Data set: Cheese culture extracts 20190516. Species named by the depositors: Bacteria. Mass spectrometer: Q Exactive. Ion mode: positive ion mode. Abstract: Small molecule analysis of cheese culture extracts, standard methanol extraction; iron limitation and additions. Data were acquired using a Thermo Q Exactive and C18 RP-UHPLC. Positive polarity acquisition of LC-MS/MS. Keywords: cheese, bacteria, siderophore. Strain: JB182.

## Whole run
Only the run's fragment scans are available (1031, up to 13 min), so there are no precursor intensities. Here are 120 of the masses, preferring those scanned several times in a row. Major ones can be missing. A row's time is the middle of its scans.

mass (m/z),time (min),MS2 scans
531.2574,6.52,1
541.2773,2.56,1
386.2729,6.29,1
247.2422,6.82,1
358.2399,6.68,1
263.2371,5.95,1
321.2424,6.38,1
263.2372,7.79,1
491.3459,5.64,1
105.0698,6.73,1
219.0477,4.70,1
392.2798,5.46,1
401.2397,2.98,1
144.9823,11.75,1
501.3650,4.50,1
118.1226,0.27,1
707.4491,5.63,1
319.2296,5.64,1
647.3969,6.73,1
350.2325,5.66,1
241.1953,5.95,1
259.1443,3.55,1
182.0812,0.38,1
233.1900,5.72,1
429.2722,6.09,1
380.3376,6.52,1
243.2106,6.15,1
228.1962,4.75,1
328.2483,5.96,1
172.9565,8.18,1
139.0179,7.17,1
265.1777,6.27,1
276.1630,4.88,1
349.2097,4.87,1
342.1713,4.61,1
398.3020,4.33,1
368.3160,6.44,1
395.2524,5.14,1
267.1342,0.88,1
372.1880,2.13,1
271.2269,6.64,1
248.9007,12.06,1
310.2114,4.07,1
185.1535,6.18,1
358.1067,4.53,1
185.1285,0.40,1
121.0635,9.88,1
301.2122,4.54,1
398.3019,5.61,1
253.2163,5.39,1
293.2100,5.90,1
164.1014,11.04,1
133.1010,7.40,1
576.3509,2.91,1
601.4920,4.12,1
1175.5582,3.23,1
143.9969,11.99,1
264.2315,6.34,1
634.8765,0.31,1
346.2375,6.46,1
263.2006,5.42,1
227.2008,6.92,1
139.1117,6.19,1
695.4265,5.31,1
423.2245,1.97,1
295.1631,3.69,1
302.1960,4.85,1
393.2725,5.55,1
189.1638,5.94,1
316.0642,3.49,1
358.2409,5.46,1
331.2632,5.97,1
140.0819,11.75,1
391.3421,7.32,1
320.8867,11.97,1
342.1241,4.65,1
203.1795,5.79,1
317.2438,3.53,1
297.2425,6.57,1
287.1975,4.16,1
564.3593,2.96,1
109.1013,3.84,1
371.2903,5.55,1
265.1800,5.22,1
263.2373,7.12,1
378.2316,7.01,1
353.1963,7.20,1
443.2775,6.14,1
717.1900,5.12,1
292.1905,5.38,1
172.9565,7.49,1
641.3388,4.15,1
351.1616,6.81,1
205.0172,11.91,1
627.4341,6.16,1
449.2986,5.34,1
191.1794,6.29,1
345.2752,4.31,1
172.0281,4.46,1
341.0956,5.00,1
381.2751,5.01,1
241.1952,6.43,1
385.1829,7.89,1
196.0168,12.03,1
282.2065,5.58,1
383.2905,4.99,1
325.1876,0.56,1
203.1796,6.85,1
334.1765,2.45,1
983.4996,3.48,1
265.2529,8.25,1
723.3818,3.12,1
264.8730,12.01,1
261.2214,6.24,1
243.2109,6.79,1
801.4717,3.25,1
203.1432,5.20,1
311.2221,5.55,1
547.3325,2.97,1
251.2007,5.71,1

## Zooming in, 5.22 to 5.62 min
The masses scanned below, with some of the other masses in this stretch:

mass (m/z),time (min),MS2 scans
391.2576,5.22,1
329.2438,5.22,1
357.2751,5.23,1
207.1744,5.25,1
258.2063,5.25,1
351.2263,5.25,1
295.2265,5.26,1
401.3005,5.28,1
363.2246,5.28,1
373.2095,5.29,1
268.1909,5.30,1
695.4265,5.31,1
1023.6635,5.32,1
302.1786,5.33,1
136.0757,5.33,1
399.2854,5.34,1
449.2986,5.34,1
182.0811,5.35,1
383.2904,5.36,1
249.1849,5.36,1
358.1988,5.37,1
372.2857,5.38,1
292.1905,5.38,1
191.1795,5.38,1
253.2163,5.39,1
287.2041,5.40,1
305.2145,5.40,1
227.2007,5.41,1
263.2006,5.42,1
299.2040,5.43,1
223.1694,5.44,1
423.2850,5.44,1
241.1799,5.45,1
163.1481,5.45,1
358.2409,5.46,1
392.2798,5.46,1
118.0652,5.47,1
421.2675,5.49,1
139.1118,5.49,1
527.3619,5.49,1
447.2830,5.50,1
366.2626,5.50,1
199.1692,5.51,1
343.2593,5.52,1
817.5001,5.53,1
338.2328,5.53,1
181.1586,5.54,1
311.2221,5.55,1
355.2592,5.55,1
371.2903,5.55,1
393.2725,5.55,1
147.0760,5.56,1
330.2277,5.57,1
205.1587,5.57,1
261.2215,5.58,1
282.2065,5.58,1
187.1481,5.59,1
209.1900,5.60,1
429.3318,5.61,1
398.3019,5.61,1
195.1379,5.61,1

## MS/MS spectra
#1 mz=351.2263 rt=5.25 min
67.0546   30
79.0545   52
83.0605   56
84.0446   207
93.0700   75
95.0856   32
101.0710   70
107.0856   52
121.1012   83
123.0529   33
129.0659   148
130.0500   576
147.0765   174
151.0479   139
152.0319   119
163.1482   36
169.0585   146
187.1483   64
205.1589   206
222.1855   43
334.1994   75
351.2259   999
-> Tentatively 5-amino-2-(dodecanoylamino)-5-oxopentanoic acid, CCCCCCCCCCCC(=O)NC(CCC(N)=O)C(=O)O or a related isomer (C17H32N2O4, [M+Na]+). Confidence 0.54. Class: Carboxylic acids and derivatives.
Peaks:
- 67.0546 = C5H7+
- 79.0545 = C6H7+
- 83.0605 = C4H7N2+
- 84.0446 = C4H6NO+
- 93.0700 = C7H9+
- 95.0856 = C7H11+
- 101.0710 = C4H9N2O+
- 107.0856 = C8H11+
- 121.1012 = C9H13+
- 123.0529 = C4H8N2NaO+
- 129.0659 = C5H9N2O2+
- 130.0500 = C5H8NO3+
- 147.0765 = C5H11N2O3+
- 151.0479 = C5H8N2NaO2+
- 152.0319 = C5H7NNaO3+
- 163.1482 = C12H19+
- 169.0585 = C5H10N2NaO3+
- 187.1483 = C14H19+
- 205.1589 = C14H21O+
- 222.1855 = C14H24NO+
- 334.1994 = C17H29NNaO4+ (NH3 lost)
- 351.2259 = C17H32N2NaO4+ precursor

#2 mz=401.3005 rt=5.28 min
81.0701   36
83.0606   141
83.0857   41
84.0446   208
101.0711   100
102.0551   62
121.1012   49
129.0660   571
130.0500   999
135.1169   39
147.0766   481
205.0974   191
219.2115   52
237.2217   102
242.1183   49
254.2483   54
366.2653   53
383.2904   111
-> Ion C21H41N2O5+, likely [M+H]+ of C21H40N2O5; structure open. Confidence 0.99. Class: Carboxylic acids and derivatives.
Peaks:
- 83.0606 = C4H7N2+
- 83.0857 = C6H11+
- 84.0446 = C4H6NO+
- 101.0711 = C4H9N2O+
- 102.0551 = C4H8NO2+
- 121.1012 = C9H13+
- 129.0660 = C5H9N2O2+
- 130.0500 = C5H8NO3+
- 147.0766 = C5H11N2O3+
- 205.0974 = C11H13N2O2+
- 219.2115 = C16H27+
- 237.2217 = C16H29O+
- 254.2483 = C16H32NO+
- 366.2653 = C21H36NO4+ (H2O + NH3 lost)
- 383.2904 = C21H39N2O4+ (H2O lost)
Ranked candidates for C21H40N2O5 [M+H]+:
- CCCCCCCCC(O)CCCCCCC(=O)NC(CCC(N)=O)C(=O)O (in silico): 9%
- 3-hydroxyhexadecanoyl glutamine, CCCCCCCCCCCCCC(O)CC(=O)NC(CCC(N)=O)C(=O)O (in silico): 7%
- NC(=O)CCC(NC(=O)CCCCCCCCCCCCCCCO)C(=O)O (in silico): 5%
- something else: 79%

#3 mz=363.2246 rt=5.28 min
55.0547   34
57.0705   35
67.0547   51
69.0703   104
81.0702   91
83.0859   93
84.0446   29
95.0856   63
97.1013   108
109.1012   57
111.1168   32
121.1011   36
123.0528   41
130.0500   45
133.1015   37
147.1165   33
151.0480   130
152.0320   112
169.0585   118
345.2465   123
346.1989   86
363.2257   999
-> Ion formula probably C18H32N2NaO4+. Confidence 0.72. Class: Carboxylic acids and derivatives.
Peaks:
- 55.0547 = C4H7+
- 57.0705 = C4H9+
- 67.0547 = C5H7+
- 69.0703 = C5H9+
- 81.0702 = C6H9+
- 83.0859 = C6H11+
- 84.0446 = C4H6NO+
- 95.0856 = C7H11+
- 97.1013 = C7H13+
- 109.1012 = C8H13+
- 111.1168 = C8H15+
- 121.1011 = C9H13+
- 123.0528 = C4H8N2NaO+
- 130.0500 = C5H8NO3+
- 133.1015 = C10H13+
- 147.1165 = C11H15+
- 151.0480 = C5H8N2NaO2+
- 152.0320 = C5H7NNaO3+
- 169.0585 = C5H10N2NaO3+
- 346.1989 = C18H29NNaO4+ (NH3 lost)
- 363.2257 = C18H32N2NaO4+ precursor

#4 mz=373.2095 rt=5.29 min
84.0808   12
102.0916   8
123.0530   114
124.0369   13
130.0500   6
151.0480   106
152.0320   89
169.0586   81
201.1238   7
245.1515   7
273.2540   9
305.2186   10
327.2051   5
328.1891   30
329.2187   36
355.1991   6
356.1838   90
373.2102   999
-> Elutes with scan 1, and the two masses fit one molecule, C17H32N2O4, as [M+Na]+ there and [M+2Na-H]+ here. From this scan alone: Ion C19H30N2NaO4+, likely [M+Na]+ of C19H30N2O4; structure open. Confidence 0.99. Class: Carboxylic acids and derivatives.
Peaks:
- 84.0808 = C5H10N+
- 102.0916 = C5H12NO+
- 123.0530 = C4H8N2NaO+
- 124.0369 = C4H7NNaO2+
- 130.0500 = C5H8NO3+
- 151.0480 = C5H8N2NaO2+
- 152.0320 = C5H7NNaO3+
- 169.0586 = C5H10N2NaO3+
- 201.1238 = C9H17N2O3+
- 245.1515 = C14H22NaO2+
- 327.2051 = C18H28N2NaO2+ (CH2O2 lost)
- 328.1891 = C18H27NNaO3+ (CH3NO lost)
- 355.1991 = C19H28N2NaO3+ (H2O lost)
- 356.1838 = C19H27NNaO4+ (NH3 lost)
- 373.2102 = C19H30N2NaO4+ precursor

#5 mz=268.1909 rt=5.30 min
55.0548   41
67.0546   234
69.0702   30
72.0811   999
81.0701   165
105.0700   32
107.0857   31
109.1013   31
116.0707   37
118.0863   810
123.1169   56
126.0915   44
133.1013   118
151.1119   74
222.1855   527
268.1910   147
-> Ion C15H26NO3+, likely [M+H]+ of C15H25NO3; structure open. Confidence 0.78. Class: Carboxylic acids and derivatives.
Peaks:
- 55.0548 = C4H7+
- 67.0546 = C5H7+
- 72.0811 = C4H10N+
- 81.0701 = C6H9+
- 118.0863 = C5H12NO2+
- 123.1169 = C9H15+
- 126.0915 = C7H12NO+
- 133.1013 = C10H13+
- 151.1119 = C10H15O+
- 222.1855 = C14H24NO+ (CH2O2 lost)
- 268.1910 = C15H26NO3+ precursor

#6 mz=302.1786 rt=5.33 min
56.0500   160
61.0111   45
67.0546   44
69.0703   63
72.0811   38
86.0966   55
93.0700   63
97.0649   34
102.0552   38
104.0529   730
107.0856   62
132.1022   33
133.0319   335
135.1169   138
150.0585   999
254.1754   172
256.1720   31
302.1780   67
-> Ion C15H28NO3S+, likely [M+H]+ of C15H27NO3S; structure open. Confidence 0.91. Class: Carboxylic acids and derivatives.
Peaks:
- 56.0500 = C3H6N+
- 61.0111 = C2H5S+
- 67.0546 = C5H7+
- 69.0703 = C5H9+
- 86.0966 = C5H12N+
- 93.0700 = C7H9+
- 104.0529 = C4H10NS+
- 107.0856 = C8H11+
- 133.0319 = C5H9O2S+
- 135.1169 = C10H15+
- 150.0585 = C5H12NO2S+
- 254.1754 = C14H24NO3+ (CH4S lost)
- 302.1780 = C15H28NO3S+ precursor

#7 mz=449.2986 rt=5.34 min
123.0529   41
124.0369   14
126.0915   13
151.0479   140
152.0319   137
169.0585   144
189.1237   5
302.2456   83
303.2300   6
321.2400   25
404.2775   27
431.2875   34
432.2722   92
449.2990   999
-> Ion C23H42N2NaO5+, likely [M+Na]+ of C23H42N2O5; structure open. Confidence 0.92. Class: Carboxylic acids and derivatives.
Peaks:
- 123.0529 = C4H8N2NaO+
- 124.0369 = C4H7NNaO2+
- 126.0915 = C7H12NO+
- 151.0479 = C5H8N2NaO2+
- 152.0319 = C5H7NNaO3+
- 169.0585 = C5H10N2NaO3+
- 302.2456 = C18H33NNaO+
- 303.2300 = C18H32NaO2+
- 321.2400 = C18H34NaO3+
- 404.2775 = C22H39NNaO4+ (CH3NO lost)
- 431.2875 = C23H40N2NaO4+ (H2O lost)
- 432.2722 = C23H39NNaO5+ (NH3 lost)
- 449.2990 = C23H42N2NaO5+ precursor
Ranked candidates for C23H42N2O5 [M+Na]+:
- CCCCCCCCCC(=O)CCCCCCCC(=O)NC(CCC(N)=O)C(=O)O (in silico): 4%
- CCCCCCCC(=O)CCCCCCCCCC(=O)NC(CCC(N)=O)C(=O)O (in silico): 3%
- CCCCCCCCC(=O)CCCCCCCCC(=O)NC(CCC(N)=O)C(=O)O (in silico): 3%
- something else: 90%

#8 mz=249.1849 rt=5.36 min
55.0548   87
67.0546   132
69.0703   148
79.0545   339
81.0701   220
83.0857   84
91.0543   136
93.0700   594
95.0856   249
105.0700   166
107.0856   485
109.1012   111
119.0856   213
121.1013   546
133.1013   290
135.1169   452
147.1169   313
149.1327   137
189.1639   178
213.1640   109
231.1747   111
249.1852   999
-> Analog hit: FA 18:3;O | [M+H-H2O]+ | delta -28.0313 | -C2H4. 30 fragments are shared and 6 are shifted. That gives C16H25O2+. The scaffold is a hypothesis.
Peaks:
- 55.0548 = C4H7+
- 67.0546 = C5H7+
- 69.0703 = C5H9+
- 79.0545 = C6H7+
- 81.0701 = C6H9+
- 83.0857 = C6H11+
- 91.0543 = C7H7+
- 93.0700 = C7H9+
- 95.0856 = C7H11+
- 105.0700 = C8H9+
- 107.0856 = C8H11+
- 109.1012 = C8H13+
- 119.0856 = C9H11+
- 121.1013 = C9H13+
- 133.1013 = C10H13+
- 135.1169 = C10H15+
- 147.1169 = C11H15+
- 149.1327 = C11H17+
- 213.1640 = C16H21+ (2 H2O lost)
- 231.1747 = C16H23O+ (H2O lost)
- 249.1852 = C16H25O2+ precursor

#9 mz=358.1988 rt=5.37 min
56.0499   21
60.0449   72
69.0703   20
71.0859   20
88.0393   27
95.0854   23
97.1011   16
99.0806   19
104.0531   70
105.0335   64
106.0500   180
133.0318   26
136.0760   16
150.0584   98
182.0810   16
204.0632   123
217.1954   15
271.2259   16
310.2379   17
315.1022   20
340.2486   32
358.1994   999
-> Tentatively C10:0 N-Acyl Tyrosine, CCCCCCCCCC(=O)NC(Cc1ccc(O)cc1)C(=O)O (C19H29NO4, [M+Na]+). Confidence 0.69. Class: Carboxylic acids and derivatives. This ion alone may not settle the call.
Peaks:
- 56.0499 = C3H6N+
- 60.0449 = C2H6NO+
- 69.0703 = C5H9+
- 71.0859 = C5H11+
- 88.0393 = C3H6NO2+
- 95.0854 = C7H11+
- 97.1011 = C7H13+
- 99.0806 = C6H11O+
- 105.0335 = C7H5O+
- 106.0500 = C3H8NO3+
- 136.0760 = C8H10NO+
- 182.0810 = C9H12NO3+
- 204.0632 = C9H11NNaO3+
- 217.1954 = C16H25+
- 358.1994 = C19H29NNaO4+ precursor

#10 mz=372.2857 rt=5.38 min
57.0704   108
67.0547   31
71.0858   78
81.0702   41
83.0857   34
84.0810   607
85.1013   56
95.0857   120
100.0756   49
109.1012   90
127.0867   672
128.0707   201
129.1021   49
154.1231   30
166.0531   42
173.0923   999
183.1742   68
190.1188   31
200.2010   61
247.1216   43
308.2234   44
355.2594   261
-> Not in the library, but it fragments like Citrulline-C12:0 (CCCCCCCCCCCC(=O)NC(CCCNC(N)=O)C(=O)O) offset by +14.0157 = +CH2. (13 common, 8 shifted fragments) Likely C19H37N3O4, observed as [M+H]+. Likely change: one more CH2 (methylated form or homolog). The formula is firmer than the structure.
Peaks:
- 57.0704 = C4H9+
- 67.0547 = C5H7+
- 71.0858 = C5H11+
- 81.0702 = C6H9+
- 83.0857 = C6H11+
- 84.0810 = C5H10N+
- 85.1013 = C6H13+
- 95.0857 = C7H11+
- 100.0756 = C5H10NO+
- 109.1012 = C8H13+
- 127.0867 = C6H11N2O+
- 128.0707 = C6H10NO2+
- 129.1021 = C6H13N2O+
- 173.0923 = C7H13N2O3+
- 183.1742 = C12H23O+
- 200.2010 = C12H26NO+

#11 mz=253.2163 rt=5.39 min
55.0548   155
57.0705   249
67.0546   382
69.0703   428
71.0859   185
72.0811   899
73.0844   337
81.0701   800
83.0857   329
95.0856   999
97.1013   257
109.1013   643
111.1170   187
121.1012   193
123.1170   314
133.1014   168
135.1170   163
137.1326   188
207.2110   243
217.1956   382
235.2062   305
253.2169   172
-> Ion formula C16H29O2+; adduct and structure open. Confidence 1.00.
Peaks:
- 55.0548 = C4H7+
- 57.0705 = C4H9+
- 67.0546 = C5H7+
- 69.0703 = C5H9+
- 71.0859 = C5H11+
- 81.0701 = C6H9+
- 83.0857 = C6H11+
- 95.0856 = C7H11+
- 97.1013 = C7H13+
- 109.1013 = C8H13+
- 111.1170 = C8H15+
- 121.1012 = C9H13+
- 123.1170 = C9H15+
- 133.1014 = C10H13+
- 135.1170 = C10H15+
- 137.1326 = C10H17+
- 207.2110 = C15H27+ (CH2O2 lost)
- 217.1956 = C16H25+ (2 H2O lost)
- 235.2062 = C16H27O+ (H2O lost)
- 253.2169 = C16H29O2+ precursor

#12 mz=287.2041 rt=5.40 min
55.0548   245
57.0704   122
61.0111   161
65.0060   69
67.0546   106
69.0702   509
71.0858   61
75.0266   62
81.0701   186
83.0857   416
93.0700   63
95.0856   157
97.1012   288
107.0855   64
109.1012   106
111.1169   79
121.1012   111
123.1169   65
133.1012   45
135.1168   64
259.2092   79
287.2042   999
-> Ion formula probably C16H31O2S+. This ion alone may not settle the call. Confidence 0.71.
Peaks:
- 55.0548 = C4H7+
- 57.0704 = C4H9+
- 61.0111 = C2H5S+
- 65.0060 = CH5OS+
- 67.0546 = C5H7+
- 69.0702 = C5H9+
- 71.0858 = C5H11+
- 75.0266 = C3H7S+
- 81.0701 = C6H9+
- 83.0857 = C6H11+
- 93.0700 = C7H9+
- 95.0856 = C7H11+
- 97.1012 = C7H13+
- 107.0855 = C8H11+
- 109.1012 = C8H13+
- 111.1169 = C8H15+
- 121.1012 = C9H13+
- 123.1169 = C9H15+
- 133.1012 = C10H13+
- 135.1168 = C10H15+
- 259.2092 = C15H31OS+ (CO lost)
- 287.2042 = C16H31O2S+ precursor

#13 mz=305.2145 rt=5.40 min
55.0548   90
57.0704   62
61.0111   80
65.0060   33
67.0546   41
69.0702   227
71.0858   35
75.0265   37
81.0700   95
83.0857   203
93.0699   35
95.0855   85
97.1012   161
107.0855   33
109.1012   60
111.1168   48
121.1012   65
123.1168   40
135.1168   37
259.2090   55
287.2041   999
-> Ion C16H33O3S+, likely [M+H]+ of C16H32O3S; structure open. Confidence 0.96.
Peaks:
- 55.0548 = C4H7+
- 57.0704 = C4H9+
- 61.0111 = C2H5S+
- 67.0546 = C5H7+
- 69.0702 = C5H9+
- 81.0700 = C6H9+
- 83.0857 = C6H11+
- 95.0855 = C7H11+
- 97.1012 = C7H13+
- 109.1012 = C8H13+
- 111.1168 = C8H15+
- 121.1012 = C9H13+
- 123.1168 = C9H15+
- 259.2090 = C15H31OS+ (CH2O2 lost)
- 287.2041 = C16H31O2S+ (H2O lost)

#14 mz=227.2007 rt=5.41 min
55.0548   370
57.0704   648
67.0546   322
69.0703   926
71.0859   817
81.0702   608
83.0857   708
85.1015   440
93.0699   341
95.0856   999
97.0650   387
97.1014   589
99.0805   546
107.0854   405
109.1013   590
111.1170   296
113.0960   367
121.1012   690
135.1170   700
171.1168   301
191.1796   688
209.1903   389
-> C14H26O2, seen as [M+H]+: FA 14:1. The chain is known only by its carbons and double bonds. (fatty acid).
Peaks:
- 55.0548 = C4H7+
- 57.0704 = C4H9+
- 67.0546 = C5H7+
- 69.0703 = C5H9+
- 71.0859 = C5H11+
- 81.0702 = C6H9+
- 83.0857 = C6H11+
- 85.1015 = C6H13+
- 93.0699 = C7H9+
- 95.0856 = C7H11+
- 97.0650 = C6H9O+
- 97.1014 = C7H13+
- 99.0805 = C6H11O+
- 107.0854 = C8H11+
- 109.1013 = C8H13+
- 111.1170 = C8H15+
- 113.0960 = C7H13O+
- 121.1012 = C9H13+
- 191.1796 = C14H23+ (2 H2O lost)
- 209.1903 = C14H25O+ (H2O lost)

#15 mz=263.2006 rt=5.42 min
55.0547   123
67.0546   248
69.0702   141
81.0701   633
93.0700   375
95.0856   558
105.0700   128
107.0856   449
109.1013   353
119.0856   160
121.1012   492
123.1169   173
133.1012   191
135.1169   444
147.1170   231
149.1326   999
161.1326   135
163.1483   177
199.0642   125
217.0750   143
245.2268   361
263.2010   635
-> Ion formula C17H27O2+; adduct and structure open. Confidence 1.00.
Peaks:
- 55.0547 = C4H7+
- 67.0546 = C5H7+
- 69.0702 = C5H9+
- 81.0701 = C6H9+
- 93.0700 = C7H9+
- 95.0856 = C7H11+
- 105.0700 = C8H9+
- 107.0856 = C8H11+
- 109.1013 = C8H13+
- 119.0856 = C9H11+
- 121.1012 = C9H13+
- 123.1169 = C9H15+
- 133.1012 = C10H13+
- 135.1169 = C10H15+
- 147.1170 = C11H15+
- 149.1326 = C11H17+
- 161.1326 = C12H17+
- 163.1483 = C12H19+
- 263.2010 = C17H27O2+ precursor

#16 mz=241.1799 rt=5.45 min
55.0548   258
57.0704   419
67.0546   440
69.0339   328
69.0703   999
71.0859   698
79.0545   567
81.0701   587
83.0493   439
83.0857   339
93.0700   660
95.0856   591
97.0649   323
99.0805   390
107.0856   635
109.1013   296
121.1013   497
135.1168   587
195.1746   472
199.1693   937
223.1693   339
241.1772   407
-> Level 3: related to FA 18:2;O, with -C4H8 (-56.0626 Da). (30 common, 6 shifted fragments) So [M+H]+ of C14H24O3. Likely change: C4H8 fewer (shorter chain). The formula is firmer than the structure.
Peaks:
- 55.0548 = C4H7+
- 57.0704 = C4H9+
- 67.0546 = C5H7+
- 69.0339 = C4H5O+
- 69.0703 = C5H9+
- 71.0859 = C5H11+
- 79.0545 = C6H7+
- 81.0701 = C6H9+
- 83.0493 = C5H7O+
- 83.0857 = C6H11+
- 93.0700 = C7H9+
- 95.0856 = C7H11+
- 97.0649 = C6H9O+
- 99.0805 = C6H11O+
- 107.0856 = C8H11+
- 109.1013 = C8H13+
- 121.1013 = C9H13+
- 135.1168 = C10H15+
- 223.1693 = C14H23O2+ (H2O lost)
- 241.1772 = C14H25O3+ precursor

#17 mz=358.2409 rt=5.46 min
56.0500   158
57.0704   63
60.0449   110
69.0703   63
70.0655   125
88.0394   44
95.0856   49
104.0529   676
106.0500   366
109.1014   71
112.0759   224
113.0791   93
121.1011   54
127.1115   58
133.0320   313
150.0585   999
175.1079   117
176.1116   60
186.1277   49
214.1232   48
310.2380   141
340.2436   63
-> Ion formula probably C19H36NO3S+. Confidence 0.89. Class: Carboxylic acids and derivatives.
Peaks:
- 56.0500 = C3H6N+
- 57.0704 = C4H9+
- 60.0449 = C2H6NO+
- 69.0703 = C5H9+
- 70.0655 = C4H8N+
- 88.0394 = C3H6NO2+
- 95.0856 = C7H11+
- 104.0529 = C4H10NS+
- 106.0500 = C3H8NO3+
- 109.1014 = C8H13+
- 112.0759 = C6H10NO+
- 121.1011 = C9H13+
- 127.1115 = C8H15O+
- 133.0320 = C5H9O2S+
- 150.0585 = C5H12NO2S+
- 186.1277 = C13H16N+
- 310.2380 = C18H32NO3+ (CH4S lost)

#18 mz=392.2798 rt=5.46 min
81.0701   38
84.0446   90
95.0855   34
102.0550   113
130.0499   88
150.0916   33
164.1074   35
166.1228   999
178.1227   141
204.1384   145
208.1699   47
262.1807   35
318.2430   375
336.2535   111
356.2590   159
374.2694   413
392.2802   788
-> Ion formula C23H38NO4+; adduct and structure open. Confidence 0.94.
Peaks:
- 84.0446 = C4H6NO+
- 102.0550 = C4H8NO2+
- 130.0499 = C5H8NO3+
- 166.1228 = C10H16NO+
- 178.1227 = C11H16NO+
- 204.1384 = C13H18NO+
- 208.1699 = C13H22NO+
- 318.2430 = C20H32NO2+ (C3H6O2 lost)
- 336.2535 = C20H34NO3+ (C3H4O lost)
- 356.2590 = C23H34NO2+ (2 H2O lost)
- 374.2694 = C23H36NO3+ (H2O lost)
- 392.2802 = C23H38NO4+ precursor

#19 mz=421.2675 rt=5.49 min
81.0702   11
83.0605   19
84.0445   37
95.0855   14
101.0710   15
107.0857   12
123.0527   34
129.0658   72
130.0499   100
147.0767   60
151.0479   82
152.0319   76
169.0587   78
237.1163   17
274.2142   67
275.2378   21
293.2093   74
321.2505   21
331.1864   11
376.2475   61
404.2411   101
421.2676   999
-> Ion C21H38N2NaO5+, likely [M+Na]+ of C21H38N2O5; structure open. Confidence 0.98. Class: Carboxylic acids and derivatives.
Peaks:
- 81.0702 = C6H9+
- 83.0605 = C4H7N2+
- 84.0445 = C4H6NO+
- 95.0855 = C7H11+
- 101.0710 = C4H9N2O+
- 107.0857 = C8H11+
- 123.0527 = C4H8N2NaO+
- 129.0658 = C5H9N2O2+
- 130.0499 = C5H8NO3+
- 147.0767 = C5H11N2O3+
- 151.0479 = C5H8N2NaO2+
- 152.0319 = C5H7NNaO3+
- 169.0587 = C5H10N2NaO3+
- 274.2142 = C16H29NNaO+
- 275.2378 = C19H31O+
- 293.2093 = C16H30NaO3+
- 404.2411 = C21H35NNaO5+ (NH3 lost)
- 421.2676 = C21H38N2NaO5+ precursor

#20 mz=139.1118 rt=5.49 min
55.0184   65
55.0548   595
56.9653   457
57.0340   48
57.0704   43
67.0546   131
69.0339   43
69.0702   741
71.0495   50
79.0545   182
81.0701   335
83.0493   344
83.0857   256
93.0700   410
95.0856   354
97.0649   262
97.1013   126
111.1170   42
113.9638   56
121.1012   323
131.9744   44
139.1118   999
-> Ion formula C9H15O+; adduct and structure open. Confidence 1.00.
Peaks:
- 55.0184 = C3H3O+ (C6H12 lost)
- 55.0548 = C4H7+ (C5H8O lost)
- 57.0340 = C3H5O+ (C6H10 lost)
- 57.0704 = C4H9+ (C5H6O lost)
- 67.0546 = C5H7+ (C4H8O lost)
- 69.0339 = C4H5O+ (C5H10 lost)
- 69.0702 = C5H9+ (C4H6O lost)
- 71.0495 = C4H7O+ (C5H8 lost)
- 79.0545 = C6H7+ (C3H8O lost)
- 81.0701 = C6H9+ (C3H6O lost)
- 83.0493 = C5H7O+ (C4H8 lost)
- 83.0857 = C6H11+ (C3H4O lost)
- 93.0700 = C7H9+ (C2H6O lost)
- 95.0856 = C7H11+ (C2H4O lost)
- 97.0649 = C6H9O+ (C3H6 lost)
- 97.1013 = C7H13+ (C2H2O lost)
- 111.1170 = C8H15+ (CO lost)
- 121.1012 = C9H13+ (H2O lost)
- 139.1118 = C9H15O+ precursor
Ranked candidates:
- Trans,cis-2,6-Nonadienal, CCC=CCCC=CC=O as [M+H]+: 8%
- 4-Hydroxynonenal, CCCCCC(O)C=CC=O as [M+H-H2O]+: 5%
- 2-prop-2-enylcyclohexan-1-one, C=CCC1CCCCC1=O as [M+H]+: 3%
- something else: 84%

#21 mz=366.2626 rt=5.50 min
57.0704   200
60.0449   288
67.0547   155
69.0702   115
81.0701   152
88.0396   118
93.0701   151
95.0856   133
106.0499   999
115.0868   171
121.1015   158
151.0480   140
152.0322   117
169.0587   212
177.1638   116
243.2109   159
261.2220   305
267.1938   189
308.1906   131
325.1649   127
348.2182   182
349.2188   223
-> Low-mass fragments fit 121.1015 C9H13+, 115.0868 C5H11N2O+, 106.0499 C3H8NO3+, 95.0856 C7H11+, 93.0701 C7H9+, 88.0396 C3H6NO2+, 81.0701 C6H9+, 69.0702 C5H9+, 67.0547 C5H7+, 60.0449 C2H6NO+, 57.0704 C4H9+. No confident formula. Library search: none.

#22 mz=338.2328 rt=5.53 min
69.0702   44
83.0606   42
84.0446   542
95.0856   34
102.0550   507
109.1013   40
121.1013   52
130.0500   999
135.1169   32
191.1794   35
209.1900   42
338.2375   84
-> Ion formula probably C19H32NO4+. Confidence 0.85. Class: Carboxylic acids and derivatives.
Peaks:
- 69.0702 = C5H9+
- 84.0446 = C4H6NO+
- 102.0550 = C4H8NO2+
- 121.1013 = C9H13+
- 130.0500 = C5H8NO3+
- 209.1900 = C14H25O+

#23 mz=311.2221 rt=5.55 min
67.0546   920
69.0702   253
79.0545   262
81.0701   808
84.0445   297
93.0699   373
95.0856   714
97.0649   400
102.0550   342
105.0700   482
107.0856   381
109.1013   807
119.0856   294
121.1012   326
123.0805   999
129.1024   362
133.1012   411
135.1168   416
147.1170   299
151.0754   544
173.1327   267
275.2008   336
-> Precursor loses 2 H2O to 275.2008. Low-mass fragments fit 147.1170 C11H15+, 135.1168 C10H15+, 133.1012 C10H13+, 123.0805 C8H11O+, 121.1012 C9H13+, 119.0856 C9H11+, 109.1013 C8H13+, 107.0856 C8H11+, 105.0700 C8H9+, 102.0550 C4H8NO2+, 97.0649 C6H9O+, 95.0856 C7H11+, 93.0699 C7H9+, 84.0445 C4H6NO+, 81.0701 C6H9+, 79.0545 C6H7+, 69.0702 C5H9+, 67.0546 C5H7+. Possible markers: 84.0445 (glutamate or glutamine fragment). No confident formula. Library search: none.

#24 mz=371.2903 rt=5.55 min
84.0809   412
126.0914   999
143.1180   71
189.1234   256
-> Ion C20H39N2O4+, likely [M+H]+ of C20H38N2O4; structure open. Confidence 0.99. Class: Carboxylic acids and derivatives.
Peaks:
- 84.0809 = C5H10N+
- 126.0914 = C7H12NO+
- 143.1180 = C7H15N2O+
- 189.1234 = C8H17N2O3+
Ranked candidates for C20H38N2O4 [M+H]+:
- 2-acetamido-6-(dodecanoylamino)hexanoic acid, CCCCCCCCCCCC(=O)NCCCCC(NC(C)=O)C(=O)O: 35%
- CCCCCCCCCCCC(=O)NC(CCCCNC(C)=O)C(=O)O (in silico): 15%
- something else: 50%

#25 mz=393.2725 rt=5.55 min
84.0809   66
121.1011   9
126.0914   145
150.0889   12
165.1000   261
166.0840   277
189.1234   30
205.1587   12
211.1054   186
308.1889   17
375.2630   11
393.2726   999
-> Elutes with scan 24, and together they fit one molecule, C20H38N2O4, as [M+H]+ there and [M+Na]+ here. That would make the ion C20H38N2NaO4+.
Peaks:
- 84.0809 = C5H10N+
- 126.0914 = C7H12NO+
- 150.0889 = C7H13NNaO+
- 165.1000 = C7H14N2NaO+
- 166.0840 = C7H13NNaO2+
- 189.1234 = C8H17N2O3+
- 205.1587 = C14H21O+
- 211.1054 = C8H16N2NaO3+
- 375.2630 = C20H36N2NaO3+ (H2O lost)
- 393.2726 = C20H38N2NaO4+ precursor
Ranked candidates for C20H38N2O4 [M+Na]+:
- CCCCCCCCCCCC(=O)NC(CCCCNC(C)=O)C(=O)O (in silico): 21%
- something else: 79%

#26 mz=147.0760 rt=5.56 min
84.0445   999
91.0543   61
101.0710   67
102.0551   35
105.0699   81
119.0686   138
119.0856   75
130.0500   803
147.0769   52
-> Ion formula C5H11N2O3+; adduct and structure open. Confidence 1.00.
Peaks:
- 84.0445 = C4H6NO+ (CH5NO2 lost)
- 101.0710 = C4H9N2O+ (CH2O2 lost)
- 130.0500 = C5H8NO3+ (NH3 lost)
- 147.0769 = C5H11N2O3+ precursor

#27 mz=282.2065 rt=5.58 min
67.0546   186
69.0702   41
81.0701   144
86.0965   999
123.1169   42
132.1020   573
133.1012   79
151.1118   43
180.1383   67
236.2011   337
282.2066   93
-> Ion C16H28NO3+, likely [M+H]+ of C16H27NO3; structure open. Confidence 0.89. Class: Carboxylic acids and derivatives.
Peaks:
- 67.0546 = C5H7+
- 69.0702 = C5H9+
- 81.0701 = C6H9+
- 86.0965 = C5H12N+
- 123.1169 = C9H15+
- 132.1020 = C6H14NO2+
- 133.1012 = C10H13+
- 151.1118 = C10H15O+
- 180.1383 = C11H18NO+
- 236.2011 = C15H26NO+ (CH2O2 lost)
- 282.2066 = C16H28NO3+ precursor

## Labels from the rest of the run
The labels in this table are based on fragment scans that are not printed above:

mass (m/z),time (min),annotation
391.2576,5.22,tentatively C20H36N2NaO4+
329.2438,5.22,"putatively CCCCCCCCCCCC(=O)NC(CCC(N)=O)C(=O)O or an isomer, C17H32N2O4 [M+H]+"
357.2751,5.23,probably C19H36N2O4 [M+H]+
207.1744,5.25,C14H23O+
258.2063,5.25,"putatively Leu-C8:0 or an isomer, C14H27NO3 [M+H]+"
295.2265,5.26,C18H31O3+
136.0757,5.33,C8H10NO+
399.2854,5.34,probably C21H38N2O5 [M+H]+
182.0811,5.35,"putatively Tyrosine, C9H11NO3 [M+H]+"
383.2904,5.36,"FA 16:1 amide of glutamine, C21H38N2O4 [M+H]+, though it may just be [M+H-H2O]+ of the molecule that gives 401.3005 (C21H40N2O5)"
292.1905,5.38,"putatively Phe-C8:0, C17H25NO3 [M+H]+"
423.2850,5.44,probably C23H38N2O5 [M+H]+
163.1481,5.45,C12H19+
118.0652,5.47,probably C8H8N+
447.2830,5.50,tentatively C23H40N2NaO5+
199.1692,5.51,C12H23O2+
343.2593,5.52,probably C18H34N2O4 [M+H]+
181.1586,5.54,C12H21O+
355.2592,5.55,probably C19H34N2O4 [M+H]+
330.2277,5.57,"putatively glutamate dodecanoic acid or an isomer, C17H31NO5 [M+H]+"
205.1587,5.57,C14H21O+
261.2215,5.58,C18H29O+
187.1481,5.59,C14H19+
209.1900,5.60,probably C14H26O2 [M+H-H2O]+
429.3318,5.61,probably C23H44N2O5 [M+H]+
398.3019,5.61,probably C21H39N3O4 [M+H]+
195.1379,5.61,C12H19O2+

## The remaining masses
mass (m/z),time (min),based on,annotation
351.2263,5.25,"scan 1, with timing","tentatively 5-amino-2-(dodecanoylamino)-5-oxopentanoic acid or an isomer, C17H32N2O4 [M+Na]+, though it may just be [M+Na]+ of the molecule that gives 329.2438 (putatively CCCCCCCCCCCC(=O)NC(CCC(N)=O)C(=O)O or an isomer)"
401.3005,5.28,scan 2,probably C21H40N2O5 [M+H]+
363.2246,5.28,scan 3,tentatively C18H32N2NaO4+
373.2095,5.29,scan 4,probably C19H30N2O4 [M+Na]+
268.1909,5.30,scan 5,probably C15H25NO3 [M+H]+
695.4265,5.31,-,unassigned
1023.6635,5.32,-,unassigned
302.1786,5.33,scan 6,probably C15H27NO3S [M+H]+
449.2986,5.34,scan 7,probably C23H42N2O5 [M+Na]+
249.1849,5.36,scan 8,C16H25O2+
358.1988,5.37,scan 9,"tentatively C10:0 N-Acyl Tyrosine, C19H29NO4 [M+Na]+"
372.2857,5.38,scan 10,probably C19H37N3O4 [M+H]+
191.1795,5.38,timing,probably [M+H-2H2O]+ of the molecule that gives 227.2007 (putatively FA 14:1)
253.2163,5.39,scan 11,C16H29O2+
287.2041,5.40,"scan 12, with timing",probably [M+H-H2O]+ of the molecule that gives 305.2145 (C16H32O3S)
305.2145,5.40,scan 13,probably C16H32O3S [M+H]+
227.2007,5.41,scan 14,"putatively FA 14:1, C14H26O2 [M+H]+"
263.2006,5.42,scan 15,C17H27O2+
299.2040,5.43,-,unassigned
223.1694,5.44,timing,probably [M+H-H2O]+ of the molecule that gives 241.1799 (C14H24O3)
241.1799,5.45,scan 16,probably C14H24O3 [M+H]+
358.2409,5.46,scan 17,tentatively C19H36NO3S+
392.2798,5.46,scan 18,C23H38NO4+
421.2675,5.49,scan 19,probably C21H38N2O5 [M+Na]+
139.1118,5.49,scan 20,C9H15O+
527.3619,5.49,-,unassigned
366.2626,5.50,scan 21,unassigned
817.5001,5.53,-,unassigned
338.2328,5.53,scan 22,tentatively C19H32NO4+
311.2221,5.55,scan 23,unassigned
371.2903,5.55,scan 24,probably C20H38N2O4 [M+H]+
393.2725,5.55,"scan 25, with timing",probably [M+Na]+ of the molecule that gives 371.2903 (C20H38N2O4)
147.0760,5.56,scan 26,C5H11N2O3+
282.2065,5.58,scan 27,probably C16H27NO3 [M+H]+

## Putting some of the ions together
- At 5.40 min, 2 masses probably come from one molecule, C16H32O3S: 305.2145 [M+H]+ and 287.2041 [M+H-H2O]+.
- At 5.41 min, 2 masses probably come from one molecule, putatively FA 14:1 (C14H26O2): 227.2007 [M+H]+ and 191.1795 [M+H-2H2O]+.
- At 5.45 min, 2 masses probably come from one molecule, C14H24O3: 241.1799 [M+H]+ and 223.1694 [M+H-H2O]+.
- At 5.55 min, 2 masses probably come from one molecule, C20H38N2O4: 371.2903 [M+H]+ and 393.2725 [M+Na]+.